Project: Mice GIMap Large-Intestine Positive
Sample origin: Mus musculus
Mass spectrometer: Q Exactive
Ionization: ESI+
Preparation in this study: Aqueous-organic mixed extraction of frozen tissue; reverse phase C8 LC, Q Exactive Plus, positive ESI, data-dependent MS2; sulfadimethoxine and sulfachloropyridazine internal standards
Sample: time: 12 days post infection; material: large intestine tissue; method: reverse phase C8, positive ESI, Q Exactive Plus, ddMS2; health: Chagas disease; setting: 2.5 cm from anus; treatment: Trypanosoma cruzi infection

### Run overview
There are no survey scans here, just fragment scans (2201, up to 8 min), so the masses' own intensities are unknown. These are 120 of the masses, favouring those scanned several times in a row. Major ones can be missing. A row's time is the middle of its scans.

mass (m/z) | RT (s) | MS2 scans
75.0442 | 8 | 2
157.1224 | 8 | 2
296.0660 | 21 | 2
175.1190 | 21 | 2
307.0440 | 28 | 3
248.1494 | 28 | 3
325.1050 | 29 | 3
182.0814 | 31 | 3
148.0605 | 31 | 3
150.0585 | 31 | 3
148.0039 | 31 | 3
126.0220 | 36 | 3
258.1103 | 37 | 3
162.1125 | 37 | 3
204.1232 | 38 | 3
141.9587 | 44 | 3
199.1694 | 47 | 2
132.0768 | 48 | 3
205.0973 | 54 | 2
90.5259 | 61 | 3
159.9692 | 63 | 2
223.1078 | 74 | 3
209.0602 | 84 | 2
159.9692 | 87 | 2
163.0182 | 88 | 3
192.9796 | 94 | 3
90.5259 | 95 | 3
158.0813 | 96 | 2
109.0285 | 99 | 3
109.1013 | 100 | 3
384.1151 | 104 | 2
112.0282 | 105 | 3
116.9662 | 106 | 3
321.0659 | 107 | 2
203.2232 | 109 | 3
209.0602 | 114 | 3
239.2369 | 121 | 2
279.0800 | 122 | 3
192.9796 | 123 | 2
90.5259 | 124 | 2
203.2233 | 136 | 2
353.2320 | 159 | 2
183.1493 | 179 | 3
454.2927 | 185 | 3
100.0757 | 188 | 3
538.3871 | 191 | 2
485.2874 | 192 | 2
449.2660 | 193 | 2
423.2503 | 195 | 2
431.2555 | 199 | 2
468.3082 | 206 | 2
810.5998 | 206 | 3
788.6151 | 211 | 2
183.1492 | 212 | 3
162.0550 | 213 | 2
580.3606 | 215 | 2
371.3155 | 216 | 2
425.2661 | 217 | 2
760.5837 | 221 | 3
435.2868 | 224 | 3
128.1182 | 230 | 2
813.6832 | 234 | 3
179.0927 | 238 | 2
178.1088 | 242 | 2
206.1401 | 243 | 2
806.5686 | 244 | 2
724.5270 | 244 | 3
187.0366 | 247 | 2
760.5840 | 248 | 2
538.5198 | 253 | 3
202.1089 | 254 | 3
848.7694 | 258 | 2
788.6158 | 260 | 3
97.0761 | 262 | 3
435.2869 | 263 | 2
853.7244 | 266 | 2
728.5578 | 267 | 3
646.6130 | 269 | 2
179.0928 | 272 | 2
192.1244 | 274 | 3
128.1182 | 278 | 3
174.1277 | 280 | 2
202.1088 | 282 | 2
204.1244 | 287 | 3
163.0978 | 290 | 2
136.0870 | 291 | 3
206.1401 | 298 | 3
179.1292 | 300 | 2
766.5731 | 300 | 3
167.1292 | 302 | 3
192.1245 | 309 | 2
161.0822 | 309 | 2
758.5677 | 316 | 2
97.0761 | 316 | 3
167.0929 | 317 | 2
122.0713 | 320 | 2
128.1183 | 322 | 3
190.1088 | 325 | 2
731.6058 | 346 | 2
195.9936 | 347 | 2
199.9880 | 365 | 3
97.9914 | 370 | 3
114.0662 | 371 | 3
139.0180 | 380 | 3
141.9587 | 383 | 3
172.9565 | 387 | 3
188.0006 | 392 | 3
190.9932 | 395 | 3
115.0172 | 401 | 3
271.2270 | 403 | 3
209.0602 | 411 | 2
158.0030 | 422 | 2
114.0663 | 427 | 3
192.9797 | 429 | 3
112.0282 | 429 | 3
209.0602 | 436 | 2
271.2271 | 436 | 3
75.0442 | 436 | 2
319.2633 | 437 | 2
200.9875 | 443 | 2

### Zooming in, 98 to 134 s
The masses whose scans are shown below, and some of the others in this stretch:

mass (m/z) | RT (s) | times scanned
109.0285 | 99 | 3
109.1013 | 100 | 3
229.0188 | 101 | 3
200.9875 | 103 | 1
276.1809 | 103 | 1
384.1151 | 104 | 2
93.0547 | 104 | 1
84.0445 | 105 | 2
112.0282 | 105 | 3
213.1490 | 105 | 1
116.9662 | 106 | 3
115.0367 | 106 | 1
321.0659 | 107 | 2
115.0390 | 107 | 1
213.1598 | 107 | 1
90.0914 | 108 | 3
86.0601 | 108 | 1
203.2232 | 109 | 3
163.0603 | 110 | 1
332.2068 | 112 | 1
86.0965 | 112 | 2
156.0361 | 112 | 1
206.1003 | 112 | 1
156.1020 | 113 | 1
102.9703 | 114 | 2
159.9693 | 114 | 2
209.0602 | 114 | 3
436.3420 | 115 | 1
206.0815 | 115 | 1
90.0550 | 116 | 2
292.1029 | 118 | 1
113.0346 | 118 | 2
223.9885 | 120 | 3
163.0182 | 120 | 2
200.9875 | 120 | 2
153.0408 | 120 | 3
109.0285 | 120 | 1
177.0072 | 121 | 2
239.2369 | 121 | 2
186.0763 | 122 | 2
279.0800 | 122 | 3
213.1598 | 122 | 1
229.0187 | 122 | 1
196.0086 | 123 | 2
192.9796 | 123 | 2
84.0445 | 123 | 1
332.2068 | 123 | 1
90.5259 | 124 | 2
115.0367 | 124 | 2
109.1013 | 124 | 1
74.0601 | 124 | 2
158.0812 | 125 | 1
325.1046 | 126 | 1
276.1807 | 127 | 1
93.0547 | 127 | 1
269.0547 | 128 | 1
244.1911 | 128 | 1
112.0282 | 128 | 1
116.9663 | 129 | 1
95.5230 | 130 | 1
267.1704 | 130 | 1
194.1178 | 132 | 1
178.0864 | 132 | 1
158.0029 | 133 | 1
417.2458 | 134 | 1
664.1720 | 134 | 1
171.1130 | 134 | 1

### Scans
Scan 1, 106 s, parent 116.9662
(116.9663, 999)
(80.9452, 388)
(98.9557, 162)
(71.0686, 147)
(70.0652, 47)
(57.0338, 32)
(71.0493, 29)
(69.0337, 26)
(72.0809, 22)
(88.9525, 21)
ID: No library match. Formula: undetermined. Neutral losses: H2O to 98.9557, 2 H2O to 80.9452.

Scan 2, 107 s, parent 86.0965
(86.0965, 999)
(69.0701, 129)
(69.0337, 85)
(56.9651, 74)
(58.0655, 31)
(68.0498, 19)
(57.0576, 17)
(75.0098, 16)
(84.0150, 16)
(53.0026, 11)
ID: C5H12N+; most likely C5H11N as [M+H]+. No structure assigned.

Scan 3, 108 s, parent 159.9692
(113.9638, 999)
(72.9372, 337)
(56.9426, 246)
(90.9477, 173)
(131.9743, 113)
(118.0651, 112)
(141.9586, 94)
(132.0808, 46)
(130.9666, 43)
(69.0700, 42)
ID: Reads as inorganic or metal-containing ion. Confidence 0.80.

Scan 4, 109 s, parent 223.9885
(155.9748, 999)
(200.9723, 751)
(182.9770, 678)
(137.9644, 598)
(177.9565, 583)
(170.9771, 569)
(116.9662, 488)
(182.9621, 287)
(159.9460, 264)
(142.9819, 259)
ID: Reads as inorganic or metal-containing ion. Confidence 0.80.

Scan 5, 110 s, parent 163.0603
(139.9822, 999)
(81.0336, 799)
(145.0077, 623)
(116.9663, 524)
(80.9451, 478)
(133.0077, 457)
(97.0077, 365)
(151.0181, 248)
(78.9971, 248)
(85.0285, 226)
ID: Ion formula C6H11O5+; adduct and structure open. Some main peaks are unassigned, so the spectrum may be mixed.

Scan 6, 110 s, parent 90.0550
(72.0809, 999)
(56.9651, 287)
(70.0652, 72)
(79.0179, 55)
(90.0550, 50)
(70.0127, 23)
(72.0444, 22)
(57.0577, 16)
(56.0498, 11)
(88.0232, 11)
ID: Ion formula C3H8NO2+; adduct and structure open. Some main peaks are unassigned, so the spectrum may be mixed.

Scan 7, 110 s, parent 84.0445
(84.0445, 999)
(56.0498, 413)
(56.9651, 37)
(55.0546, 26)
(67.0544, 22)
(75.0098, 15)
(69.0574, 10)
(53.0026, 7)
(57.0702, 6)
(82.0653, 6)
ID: C4H6NO+; most likely C4H5NO as [M+H]+. No structure assigned. Confidence 0.80.
Fragment ions:
- 56.0498: C3H6N+ loss of CO
- 84.0445: precursor

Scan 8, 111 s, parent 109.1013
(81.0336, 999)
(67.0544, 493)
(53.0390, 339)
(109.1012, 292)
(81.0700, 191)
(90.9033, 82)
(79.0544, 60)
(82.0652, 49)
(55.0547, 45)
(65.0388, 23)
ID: Ion formula C8H13+; adduct and structure open. Confidence 1.00.
Fragment ions:
- 53.0390: C4H5+ loss of C4H8
- 55.0547: C4H7+ loss of C4H6
- 67.0544: C5H7+ loss of C3H6
- 79.0544: C6H7+ loss of C2H6
- 81.0700: C6H9+ loss of C2H4
- 109.1012: precursor

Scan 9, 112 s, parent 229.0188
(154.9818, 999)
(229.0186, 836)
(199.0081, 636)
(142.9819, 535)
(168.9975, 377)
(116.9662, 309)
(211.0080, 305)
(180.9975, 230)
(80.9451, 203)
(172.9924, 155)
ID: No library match. Formula: undetermined. Neutral losses: H2O to 211.0080, CH2O to 199.0081, C2H4O2 to 168.9975.

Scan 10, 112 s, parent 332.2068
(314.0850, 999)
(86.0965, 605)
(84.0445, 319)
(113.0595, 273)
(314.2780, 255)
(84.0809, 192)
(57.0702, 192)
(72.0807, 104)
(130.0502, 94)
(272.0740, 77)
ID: C16H30NO6+; most likely C16H29NO6 as [M+H]+. No structure assigned. This scan alone may not settle the call. Confidence 0.76.
Fragment ions:
- 57.0702: C4H9+
- 72.0807: C4H10N+
- 84.0445: C4H6NO+
- 84.0809: C5H10N+
- 86.0965: C5H12N+
- 113.0595: C6H9O2+
- 130.0502: C5H8NO3+
Candidates for C16H29NO6 [M+H]+, with the chance of each:
- 3-hydroxyundecanoyl glutamic acid, CCCCCCCCC(O)CC(=O)NC(CCC(=O)O)C(=O)O (in silico) 0.12
- something else 0.88

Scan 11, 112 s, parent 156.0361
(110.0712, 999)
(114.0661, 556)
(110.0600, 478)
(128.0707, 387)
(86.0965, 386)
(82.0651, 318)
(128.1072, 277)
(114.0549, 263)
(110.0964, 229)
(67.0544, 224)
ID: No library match. Formula: undetermined. Low-mass fragments fit 110.0600 C6H8NO+, 82.0651 C5H8N+.

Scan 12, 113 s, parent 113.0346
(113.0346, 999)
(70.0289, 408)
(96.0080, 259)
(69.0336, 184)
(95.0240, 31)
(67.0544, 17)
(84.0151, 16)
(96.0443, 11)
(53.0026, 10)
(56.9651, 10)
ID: Tentatively Uracil, O=c1cc[nH]c(=O)[nH]1 or a related isomer (C4H4N2O2, [M+H]+). Confidence 0.58. Class: Diazines.
Fragment ions:
- 70.0289: C3H4NO+ loss of HNCO
- 95.0240: C4H3N2O+ loss of H2O
- 96.0080: C4H2NO2+ loss of NH3
- 113.0346: precursor
Candidates for C4H4N2O2 [M+H]+, with the chance of each:
- Uracil, O=c1cc[nH]c(=O)[nH]1 0.44
- something else 0.56

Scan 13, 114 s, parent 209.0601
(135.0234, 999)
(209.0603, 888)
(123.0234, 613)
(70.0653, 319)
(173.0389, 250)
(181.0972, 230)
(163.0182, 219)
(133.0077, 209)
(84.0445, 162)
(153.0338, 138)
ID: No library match. Formula: undetermined. Neutral losses: 2 H2O to 173.0389, C2H6O to 163.0182. Low-mass fragments fit 84.0445 C4H6NO+, 70.0653 C4H8N+.

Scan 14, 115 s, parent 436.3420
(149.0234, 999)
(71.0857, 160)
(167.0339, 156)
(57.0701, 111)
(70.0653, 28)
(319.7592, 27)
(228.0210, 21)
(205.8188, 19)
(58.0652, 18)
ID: C26H46NO4+; most likely C26H42O4 as [M+NH4]+. No structure assigned. Confidence 0.93. Class: Benzene and substituted derivatives.
Fragment ions:
- 57.0701: C4H9+
- 71.0857: C5H11+
- 149.0234: C8H5O3+
- 167.0339: C8H7O4+
Candidates for C26H42O4 [M+NH4]+, with the chance of each:
- Dinonyl phthalate, CCCCCCCCCOC(=O)c1ccccc1C(=O)OCCCCCCCCC 0.11
- Octyl decyl phthalate, CCCCCCCCCCOC(=O)c1ccccc1C(=O)OCCCCCCCC 0.05
- 1-O-heptyl 2-O-undecyl benzene-1,2-dicarboxylate, CCCCCCCCCCCOC(=O)c1ccccc1C(=O)OCCCCCCC 0.04
- bis(2-ethylheptyl) benzene-1,2-dicarboxylate, CCCCCC(CC)COC(=O)c1ccccc1C(=O)OCC(CC)CCCCC 0.03
- something else 0.77

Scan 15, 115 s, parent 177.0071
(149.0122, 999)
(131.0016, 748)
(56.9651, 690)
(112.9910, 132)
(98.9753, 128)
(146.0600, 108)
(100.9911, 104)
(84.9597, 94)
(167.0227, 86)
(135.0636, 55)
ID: Likely calcium adduct ion: CaC4H9O5+. Confidence 0.97.

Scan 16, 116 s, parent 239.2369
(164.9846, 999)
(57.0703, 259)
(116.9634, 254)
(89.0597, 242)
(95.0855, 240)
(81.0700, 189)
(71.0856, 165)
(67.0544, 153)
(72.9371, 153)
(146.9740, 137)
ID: Ion formula C16H31O+; adduct and structure open. This scan alone may not settle the call. Some main peaks are unassigned, so the spectrum may be mixed.

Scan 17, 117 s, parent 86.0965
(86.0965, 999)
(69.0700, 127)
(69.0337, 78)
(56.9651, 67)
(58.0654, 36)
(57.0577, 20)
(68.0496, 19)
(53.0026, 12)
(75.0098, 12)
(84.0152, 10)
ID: C5H12N+; most likely C5H11N as [M+H]+. No structure assigned. Confidence 0.80.
Fragment ions:
- 58.0654: C3H8N+ loss of C2H4
- 69.0700: C5H9+ loss of NH3
- 86.0965: precursor
Candidates for C5H11N [M+H]+, with the chance of each:
- pentan-2-imine, CCCC(C)=N 0.07
- Piperidine, C1CCNCC1 0.06
- 2-methylbutan-1-imine, CCC(C)C=N 0.03
- something else 0.84

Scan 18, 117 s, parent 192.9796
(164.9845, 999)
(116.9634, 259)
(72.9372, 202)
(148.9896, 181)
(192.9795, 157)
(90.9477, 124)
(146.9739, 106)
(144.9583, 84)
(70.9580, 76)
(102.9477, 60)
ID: Likely iron adduct ion: FeC4H9O5+. Confidence 0.93.

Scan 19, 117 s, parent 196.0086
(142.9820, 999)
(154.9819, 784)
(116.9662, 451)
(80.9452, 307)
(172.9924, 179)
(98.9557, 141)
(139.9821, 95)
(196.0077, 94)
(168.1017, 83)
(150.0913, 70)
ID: Reads as inorganic or metal-containing ion. Confidence 0.80.

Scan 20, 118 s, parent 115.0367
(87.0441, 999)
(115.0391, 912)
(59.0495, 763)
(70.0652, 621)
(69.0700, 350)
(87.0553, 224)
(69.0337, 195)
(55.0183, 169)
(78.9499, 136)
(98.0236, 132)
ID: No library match. Formula: undetermined. Low-mass fragments fit 59.0495 C3H7O+.

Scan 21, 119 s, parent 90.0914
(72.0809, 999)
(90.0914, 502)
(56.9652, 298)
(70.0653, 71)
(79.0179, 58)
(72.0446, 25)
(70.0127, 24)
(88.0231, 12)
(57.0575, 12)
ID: Tentatively Dimethylethanolamine, CN(C)CCO or a related isomer (C4H11NO, [M+H]+). Confidence 0.51. Class: Organonitrogen compounds.
Fragment ions:
- 72.0809: C4H10N+ loss of H2O
- 90.0914: precursor
Candidates for C4H11NO [M+H]+, with the chance of each:
- Dimethylethanolamine, CN(C)CCO 0.49
- something else 0.51

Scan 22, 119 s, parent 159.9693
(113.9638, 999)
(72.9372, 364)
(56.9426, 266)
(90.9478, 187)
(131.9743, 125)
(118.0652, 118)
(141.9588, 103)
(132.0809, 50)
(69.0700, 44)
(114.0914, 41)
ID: Reads as inorganic or metal-containing ion. Confidence 0.80.

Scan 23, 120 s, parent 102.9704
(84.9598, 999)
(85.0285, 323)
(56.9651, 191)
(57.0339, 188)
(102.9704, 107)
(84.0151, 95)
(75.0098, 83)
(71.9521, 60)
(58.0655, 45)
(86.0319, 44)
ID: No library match. Formula: undetermined. Neutral losses: H2O to 84.9598, CH2O2 to 56.9651.

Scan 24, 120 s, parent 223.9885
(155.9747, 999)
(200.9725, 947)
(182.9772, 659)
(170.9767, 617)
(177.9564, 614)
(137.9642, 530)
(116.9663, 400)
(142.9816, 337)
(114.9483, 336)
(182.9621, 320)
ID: Reads as inorganic or metal-containing ion. Confidence 0.80.

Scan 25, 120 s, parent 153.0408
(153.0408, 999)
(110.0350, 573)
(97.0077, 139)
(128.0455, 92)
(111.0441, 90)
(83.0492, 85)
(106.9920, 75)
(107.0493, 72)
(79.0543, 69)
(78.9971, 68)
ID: C5H5N4O2+; most likely C5H4N4O2 as [M+H]+. No structure assigned.

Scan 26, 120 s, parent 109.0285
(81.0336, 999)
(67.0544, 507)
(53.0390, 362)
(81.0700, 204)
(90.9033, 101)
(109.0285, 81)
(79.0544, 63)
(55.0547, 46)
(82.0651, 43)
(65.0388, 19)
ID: Ion formula C6H5O2+; adduct and structure open. Confidence 1.00.
Fragment ions:
- 53.0390: C4H5+ loss of C2O2
- 81.0336: C5H5O+ loss of CO
- 109.0285: precursor
Candidates, with the chance of each:
- 5-Hydroxymethyl-2-furancarboxaldehyde, O=Cc1ccc(CO)o1 as [M+H-H2O]+ 0.43
- 1,4-benzoquinone, O=C1C=CC(=O)C=C1 as [M+H]+ 0.04
- something else 0.53

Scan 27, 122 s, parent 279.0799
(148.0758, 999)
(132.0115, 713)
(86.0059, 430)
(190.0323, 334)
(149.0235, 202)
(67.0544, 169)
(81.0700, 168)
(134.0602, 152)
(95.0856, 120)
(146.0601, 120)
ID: [M+H]+ of C13H14N2O3S, probably O=C(O)C1CSC(Cc2c[nH]c3ccc(O)cc23)N1. Confidence 0.72. Class: Carboxylic acids and derivatives.
Fragment ions:
- 67.0544: C5H7+
- 81.0700: C6H9+
- 86.0059: C3H4NS+
- 95.0856: C7H11+
- 132.0115: C4H6NO2S+ (*C1NC(C(=O)O)CS1)
- 134.0602: C8H8NO+ (*c1c[nH]c2ccc(O)cc12)
- 146.0601: C9H8NO+ (*Cc1c[nH]c2ccc(O)cc12)
- 148.0758: C9H10NO+ (*Cc1c[nH]c2ccc(O)cc12)
- 149.0235: C8H5O3+
- 190.0323: C10H8NOS+ loss of C3H7NO2
Candidates for C13H14N2O3S [M+H]+, with the chance of each:
- O=C(O)C1CSC(Cc2c[nH]c3ccc(O)cc23)N1 0.72
- something else 0.28

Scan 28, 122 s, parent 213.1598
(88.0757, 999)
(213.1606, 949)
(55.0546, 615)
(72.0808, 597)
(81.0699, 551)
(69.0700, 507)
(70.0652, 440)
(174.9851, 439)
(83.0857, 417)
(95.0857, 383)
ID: C11H21N2O2+; most likely C11H20N2O2 as [M+H]+. No structure assigned. Confidence 0.74.
Fragment ions:
- 55.0546: C4H7+
- 69.0700: C5H9+
- 70.0652: C4H8N+
- 72.0808: C4H10N+
- 81.0699: C6H9+
- 83.0857: C6H11+
- 88.0757: C4H10NO+
- 95.0857: C7H11+
- 213.1606: precursor

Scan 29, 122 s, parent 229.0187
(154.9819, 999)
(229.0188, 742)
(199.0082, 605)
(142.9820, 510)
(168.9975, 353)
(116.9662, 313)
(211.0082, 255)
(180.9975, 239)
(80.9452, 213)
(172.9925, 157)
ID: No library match. Formula: undetermined. Neutral losses: H2O to 211.0082, CH2O to 199.0082, C2H4O2 to 168.9975.

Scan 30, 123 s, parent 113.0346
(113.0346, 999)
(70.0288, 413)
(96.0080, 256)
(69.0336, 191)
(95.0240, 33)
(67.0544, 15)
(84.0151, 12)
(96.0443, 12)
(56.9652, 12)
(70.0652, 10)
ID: Tentatively Uracil, O=c1cc[nH]c(=O)[nH]1 or a related isomer (C4H4N2O2, [M+H]+). Confidence 0.58. Class: Diazines.
Fragment ions:
- 70.0288: C3H4NO+ loss of HNCO
- 95.0240: C4H3N2O+ loss of H2O
- 96.0080: C4H2NO2+ loss of NH3
- 113.0346: precursor
Candidates for C4H4N2O2 [M+H]+, with the chance of each:
- Uracil, O=c1cc[nH]c(=O)[nH]1 0.44
- something else 0.56

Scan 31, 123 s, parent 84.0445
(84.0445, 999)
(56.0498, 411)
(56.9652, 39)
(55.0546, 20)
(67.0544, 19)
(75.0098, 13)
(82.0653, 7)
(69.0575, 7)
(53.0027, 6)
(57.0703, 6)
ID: C4H6NO+; most likely C4H5NO as [M+H]+. No structure assigned. This scan alone may not settle the call. Confidence 0.75.
Fragment ions:
- 56.0498: C3H6N+ loss of CO
- 84.0445: precursor

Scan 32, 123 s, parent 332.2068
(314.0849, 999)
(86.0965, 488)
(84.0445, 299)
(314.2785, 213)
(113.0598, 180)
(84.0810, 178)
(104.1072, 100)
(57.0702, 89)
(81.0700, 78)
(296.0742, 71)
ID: Ion formula probably C16H30NO6+. This scan alone may not settle the call.

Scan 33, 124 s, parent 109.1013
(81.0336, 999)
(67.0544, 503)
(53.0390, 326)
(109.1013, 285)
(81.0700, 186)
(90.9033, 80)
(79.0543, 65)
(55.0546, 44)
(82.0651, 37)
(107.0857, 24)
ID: Ion formula C8H13+; adduct and structure open. Confidence 1.00.
Fragment ions:
- 53.0390: C4H5+ loss of C4H8
- 55.0546: C4H7+ loss of C4H6
- 67.0544: C5H7+ loss of C3H6
- 79.0543: C6H7+ loss of C2H6
- 81.0700: C6H9+ loss of C2H4
- 109.1013: precursor

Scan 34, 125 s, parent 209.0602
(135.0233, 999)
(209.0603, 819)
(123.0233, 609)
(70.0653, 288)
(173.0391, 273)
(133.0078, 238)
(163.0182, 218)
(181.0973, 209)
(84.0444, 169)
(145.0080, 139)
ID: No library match. Formula: undetermined. Neutral losses: 2 H2O to 173.0391, C2H6O to 163.0182. Low-mass fragments fit 84.0444 C4H6NO+, 70.0653 C4H8N+.

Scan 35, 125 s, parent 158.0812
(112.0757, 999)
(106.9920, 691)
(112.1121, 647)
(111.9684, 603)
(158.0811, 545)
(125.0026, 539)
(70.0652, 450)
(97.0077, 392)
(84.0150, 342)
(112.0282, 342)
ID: Ion formula C7H12NO3+; adduct and structure open.

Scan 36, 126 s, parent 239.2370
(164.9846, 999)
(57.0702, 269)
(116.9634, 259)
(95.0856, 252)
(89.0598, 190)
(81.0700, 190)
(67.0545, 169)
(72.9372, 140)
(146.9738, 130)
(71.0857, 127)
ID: Ion formula C16H31O+; adduct and structure open. This scan alone may not settle the call. Some main peaks are unassigned, so the spectrum may be mixed.

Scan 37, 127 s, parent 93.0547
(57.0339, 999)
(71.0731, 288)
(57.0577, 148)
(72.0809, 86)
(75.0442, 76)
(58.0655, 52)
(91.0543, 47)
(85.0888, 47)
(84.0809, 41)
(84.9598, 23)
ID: [M+H]+ of C3H8O3, probably Glycerol, OCC(O)CO. Confidence 0.80. Class: Organooxygen compounds.
Fragment ions:
- 57.0339: C3H5O+ loss of 2 H2O
- 75.0442: C3H7O2+ loss of H2O
Candidates for C3H8O3 [M+H]+, with the chance of each:
- Glycerol, OCC(O)CO 0.80
- something else 0.20

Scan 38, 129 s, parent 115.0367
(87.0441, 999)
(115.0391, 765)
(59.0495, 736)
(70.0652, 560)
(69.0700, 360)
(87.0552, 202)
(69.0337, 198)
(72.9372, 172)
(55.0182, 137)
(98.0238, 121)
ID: Elutes with scan 37, and together they fit one molecule, C3H8O3, as [M+H]+ there and [M+Na]+ here. Going by this scan only: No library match. Formula: undetermined. Low-mass fragments fit 59.0495 C3H7O+.

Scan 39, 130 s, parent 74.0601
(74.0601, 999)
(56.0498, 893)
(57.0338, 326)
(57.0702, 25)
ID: [M+H]+ of C3H7NO; best candidate, uncertain: Aminoacetone, CC(=O)CN. Confidence 0.52.
Fragment ions:
- 56.0498: C3H6N+ loss of H2O
- 57.0338: C3H5O+ loss of NH3
- 74.0601: precursor
Candidates for C3H7NO [M+H]+, with the chance of each:
- Aminoacetone, CC(=O)CN 0.52
- something else 0.48

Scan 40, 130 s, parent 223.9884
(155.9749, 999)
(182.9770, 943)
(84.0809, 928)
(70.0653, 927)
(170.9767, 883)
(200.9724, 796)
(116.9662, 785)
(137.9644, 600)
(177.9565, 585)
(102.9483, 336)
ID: Reads as inorganic or metal-containing ion. Confidence 0.80.

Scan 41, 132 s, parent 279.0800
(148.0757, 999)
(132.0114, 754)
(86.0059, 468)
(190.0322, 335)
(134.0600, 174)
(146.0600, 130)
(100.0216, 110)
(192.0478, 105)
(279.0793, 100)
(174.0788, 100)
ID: [M+H]+ of C13H14N2O3S, probably O=C(O)C1CSC(Cc2c[nH]c3ccc(O)cc23)N1. Confidence 0.71. Class: Carboxylic acids and derivatives.
Fragment ions:
- 86.0059: C3H4NS+
- 100.0216: C4H6NS+
- 132.0114: C4H6NO2S+ (*C1NC(C(=O)O)CS1)
- 134.0600: C8H8NO+ (*c1c[nH]c2ccc(O)cc12)
- 146.0600: C9H8NO+ (*Cc1c[nH]c2ccc(O)cc12)
- 148.0757: C9H10NO+ (*Cc1c[nH]c2ccc(O)cc12)
- 174.0788: C10H10N2O+•
- 190.0322: C10H8NOS+ loss of C3H7NO2
- 192.0478: C10H10NOS+ loss of C3H5NO2
- 279.0793: precursor
Candidates for C13H14N2O3S [M+H]+, with the chance of each:
- O=C(O)C1CSC(Cc2c[nH]c3ccc(O)cc23)N1 0.71
- something else 0.29

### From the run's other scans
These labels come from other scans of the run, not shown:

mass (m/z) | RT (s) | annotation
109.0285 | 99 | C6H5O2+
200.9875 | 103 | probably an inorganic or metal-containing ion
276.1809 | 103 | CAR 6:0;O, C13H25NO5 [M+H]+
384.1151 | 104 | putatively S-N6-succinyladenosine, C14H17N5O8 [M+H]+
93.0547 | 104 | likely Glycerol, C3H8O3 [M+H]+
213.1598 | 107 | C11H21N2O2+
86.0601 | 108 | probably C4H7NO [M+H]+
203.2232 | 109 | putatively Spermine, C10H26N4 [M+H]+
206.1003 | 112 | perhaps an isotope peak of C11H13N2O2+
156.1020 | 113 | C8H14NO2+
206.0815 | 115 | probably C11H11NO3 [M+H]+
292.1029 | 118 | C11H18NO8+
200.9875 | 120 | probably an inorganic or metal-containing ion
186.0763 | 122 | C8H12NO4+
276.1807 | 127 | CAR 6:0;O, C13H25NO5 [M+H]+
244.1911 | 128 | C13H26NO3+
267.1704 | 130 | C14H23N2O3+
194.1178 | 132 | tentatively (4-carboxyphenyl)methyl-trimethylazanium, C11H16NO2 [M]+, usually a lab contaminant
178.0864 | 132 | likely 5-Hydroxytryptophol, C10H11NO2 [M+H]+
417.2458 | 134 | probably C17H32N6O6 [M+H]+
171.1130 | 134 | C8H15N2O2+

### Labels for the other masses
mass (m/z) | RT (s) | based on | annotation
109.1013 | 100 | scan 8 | C8H13+
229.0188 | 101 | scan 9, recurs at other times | unlabelled (perhaps background, or a peak's tail)
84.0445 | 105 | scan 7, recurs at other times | probably C4H5NO [M+H]+ (perhaps background, or a peak's tail)
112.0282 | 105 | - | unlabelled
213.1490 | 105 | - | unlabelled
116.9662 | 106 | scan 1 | unlabelled
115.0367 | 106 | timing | probably [M+Na]+ of the molecule that gives 93.0547 (likely Glycerol)
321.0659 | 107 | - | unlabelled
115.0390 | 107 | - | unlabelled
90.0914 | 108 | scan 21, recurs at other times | tentatively Dimethylethanolamine or an isomer, C4H11NO [M+H]+ (perhaps background, or a peak's tail)
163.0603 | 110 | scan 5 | probably C6H11O5+ (the spectrum may be mixed)
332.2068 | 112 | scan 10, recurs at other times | probably C16H29NO6 [M+H]+ (perhaps background, or a peak's tail)
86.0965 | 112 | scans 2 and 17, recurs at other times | probably C5H11N [M+H]+ (perhaps background, or a peak's tail)
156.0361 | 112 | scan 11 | unlabelled
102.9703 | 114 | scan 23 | unlabelled
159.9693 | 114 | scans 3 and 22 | probably an inorganic or metal-containing ion
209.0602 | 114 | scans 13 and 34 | unlabelled
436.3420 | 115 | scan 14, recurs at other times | probably C26H42O4 [M+NH4]+ (perhaps background, or a peak's tail)
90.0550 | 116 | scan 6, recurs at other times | probably C3H8NO2+ (the spectrum may be mixed) (perhaps background, or a peak's tail)
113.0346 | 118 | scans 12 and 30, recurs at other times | tentatively Uracil or an isomer, C4H4N2O2 [M+H]+ (perhaps background, or a peak's tail)
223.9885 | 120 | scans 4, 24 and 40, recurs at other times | probably an inorganic or metal-containing ion (perhaps background, or a peak's tail)
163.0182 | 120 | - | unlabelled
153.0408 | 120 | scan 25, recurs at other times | probably C5H4N4O2 [M+H]+ (perhaps background, or a peak's tail)
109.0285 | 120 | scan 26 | C6H5O2+
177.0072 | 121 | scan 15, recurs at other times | probably a calcium adduct ion (perhaps background, or a peak's tail)
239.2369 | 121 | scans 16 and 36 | probably C16H31O+ (the spectrum may be mixed)
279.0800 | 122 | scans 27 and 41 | likely O=C(O)C1CSC(Cc2c[nH]c3ccc(O)cc23)N1, C13H14N2O3S [M+H]+
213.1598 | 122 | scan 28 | probably C11H20N2O2 [M+H]+
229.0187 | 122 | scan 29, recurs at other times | unlabelled (perhaps background, or a peak's tail)
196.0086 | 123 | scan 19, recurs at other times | probably an inorganic or metal-containing ion (perhaps background, or a peak's tail)
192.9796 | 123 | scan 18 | probably an iron adduct ion
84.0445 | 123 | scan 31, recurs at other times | probably C4H5NO [M+H]+ (perhaps background, or a peak's tail)
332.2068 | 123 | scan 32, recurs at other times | tentatively C16H30NO6+ (perhaps background, or a peak's tail)
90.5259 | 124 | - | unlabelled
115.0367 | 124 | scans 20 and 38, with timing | probably [M+Na]+ of the molecule that gives 93.0547 (likely Glycerol)
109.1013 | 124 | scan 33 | C8H13+
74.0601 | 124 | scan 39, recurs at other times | tentatively Aminoacetone, C3H7NO [M+H]+ (perhaps background, or a peak's tail)
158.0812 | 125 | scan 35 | probably C7H12NO3+
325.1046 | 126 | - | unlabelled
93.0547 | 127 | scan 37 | likely Glycerol, C3H8O3 [M+H]+
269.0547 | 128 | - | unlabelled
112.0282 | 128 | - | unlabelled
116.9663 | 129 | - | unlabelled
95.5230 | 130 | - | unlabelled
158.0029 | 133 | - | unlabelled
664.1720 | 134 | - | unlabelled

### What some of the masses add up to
- At 104 s, 2 masses probably come from one molecule, likely Glycerol (C3H8O3): 93.0547 [M+H]+ and 115.0367 [M+Na]+.
- At 127 s, 2 masses probably come from one molecule, likely Glycerol (C3H8O3): 93.0547 [M+H]+ and 115.0367 [M+Na]+.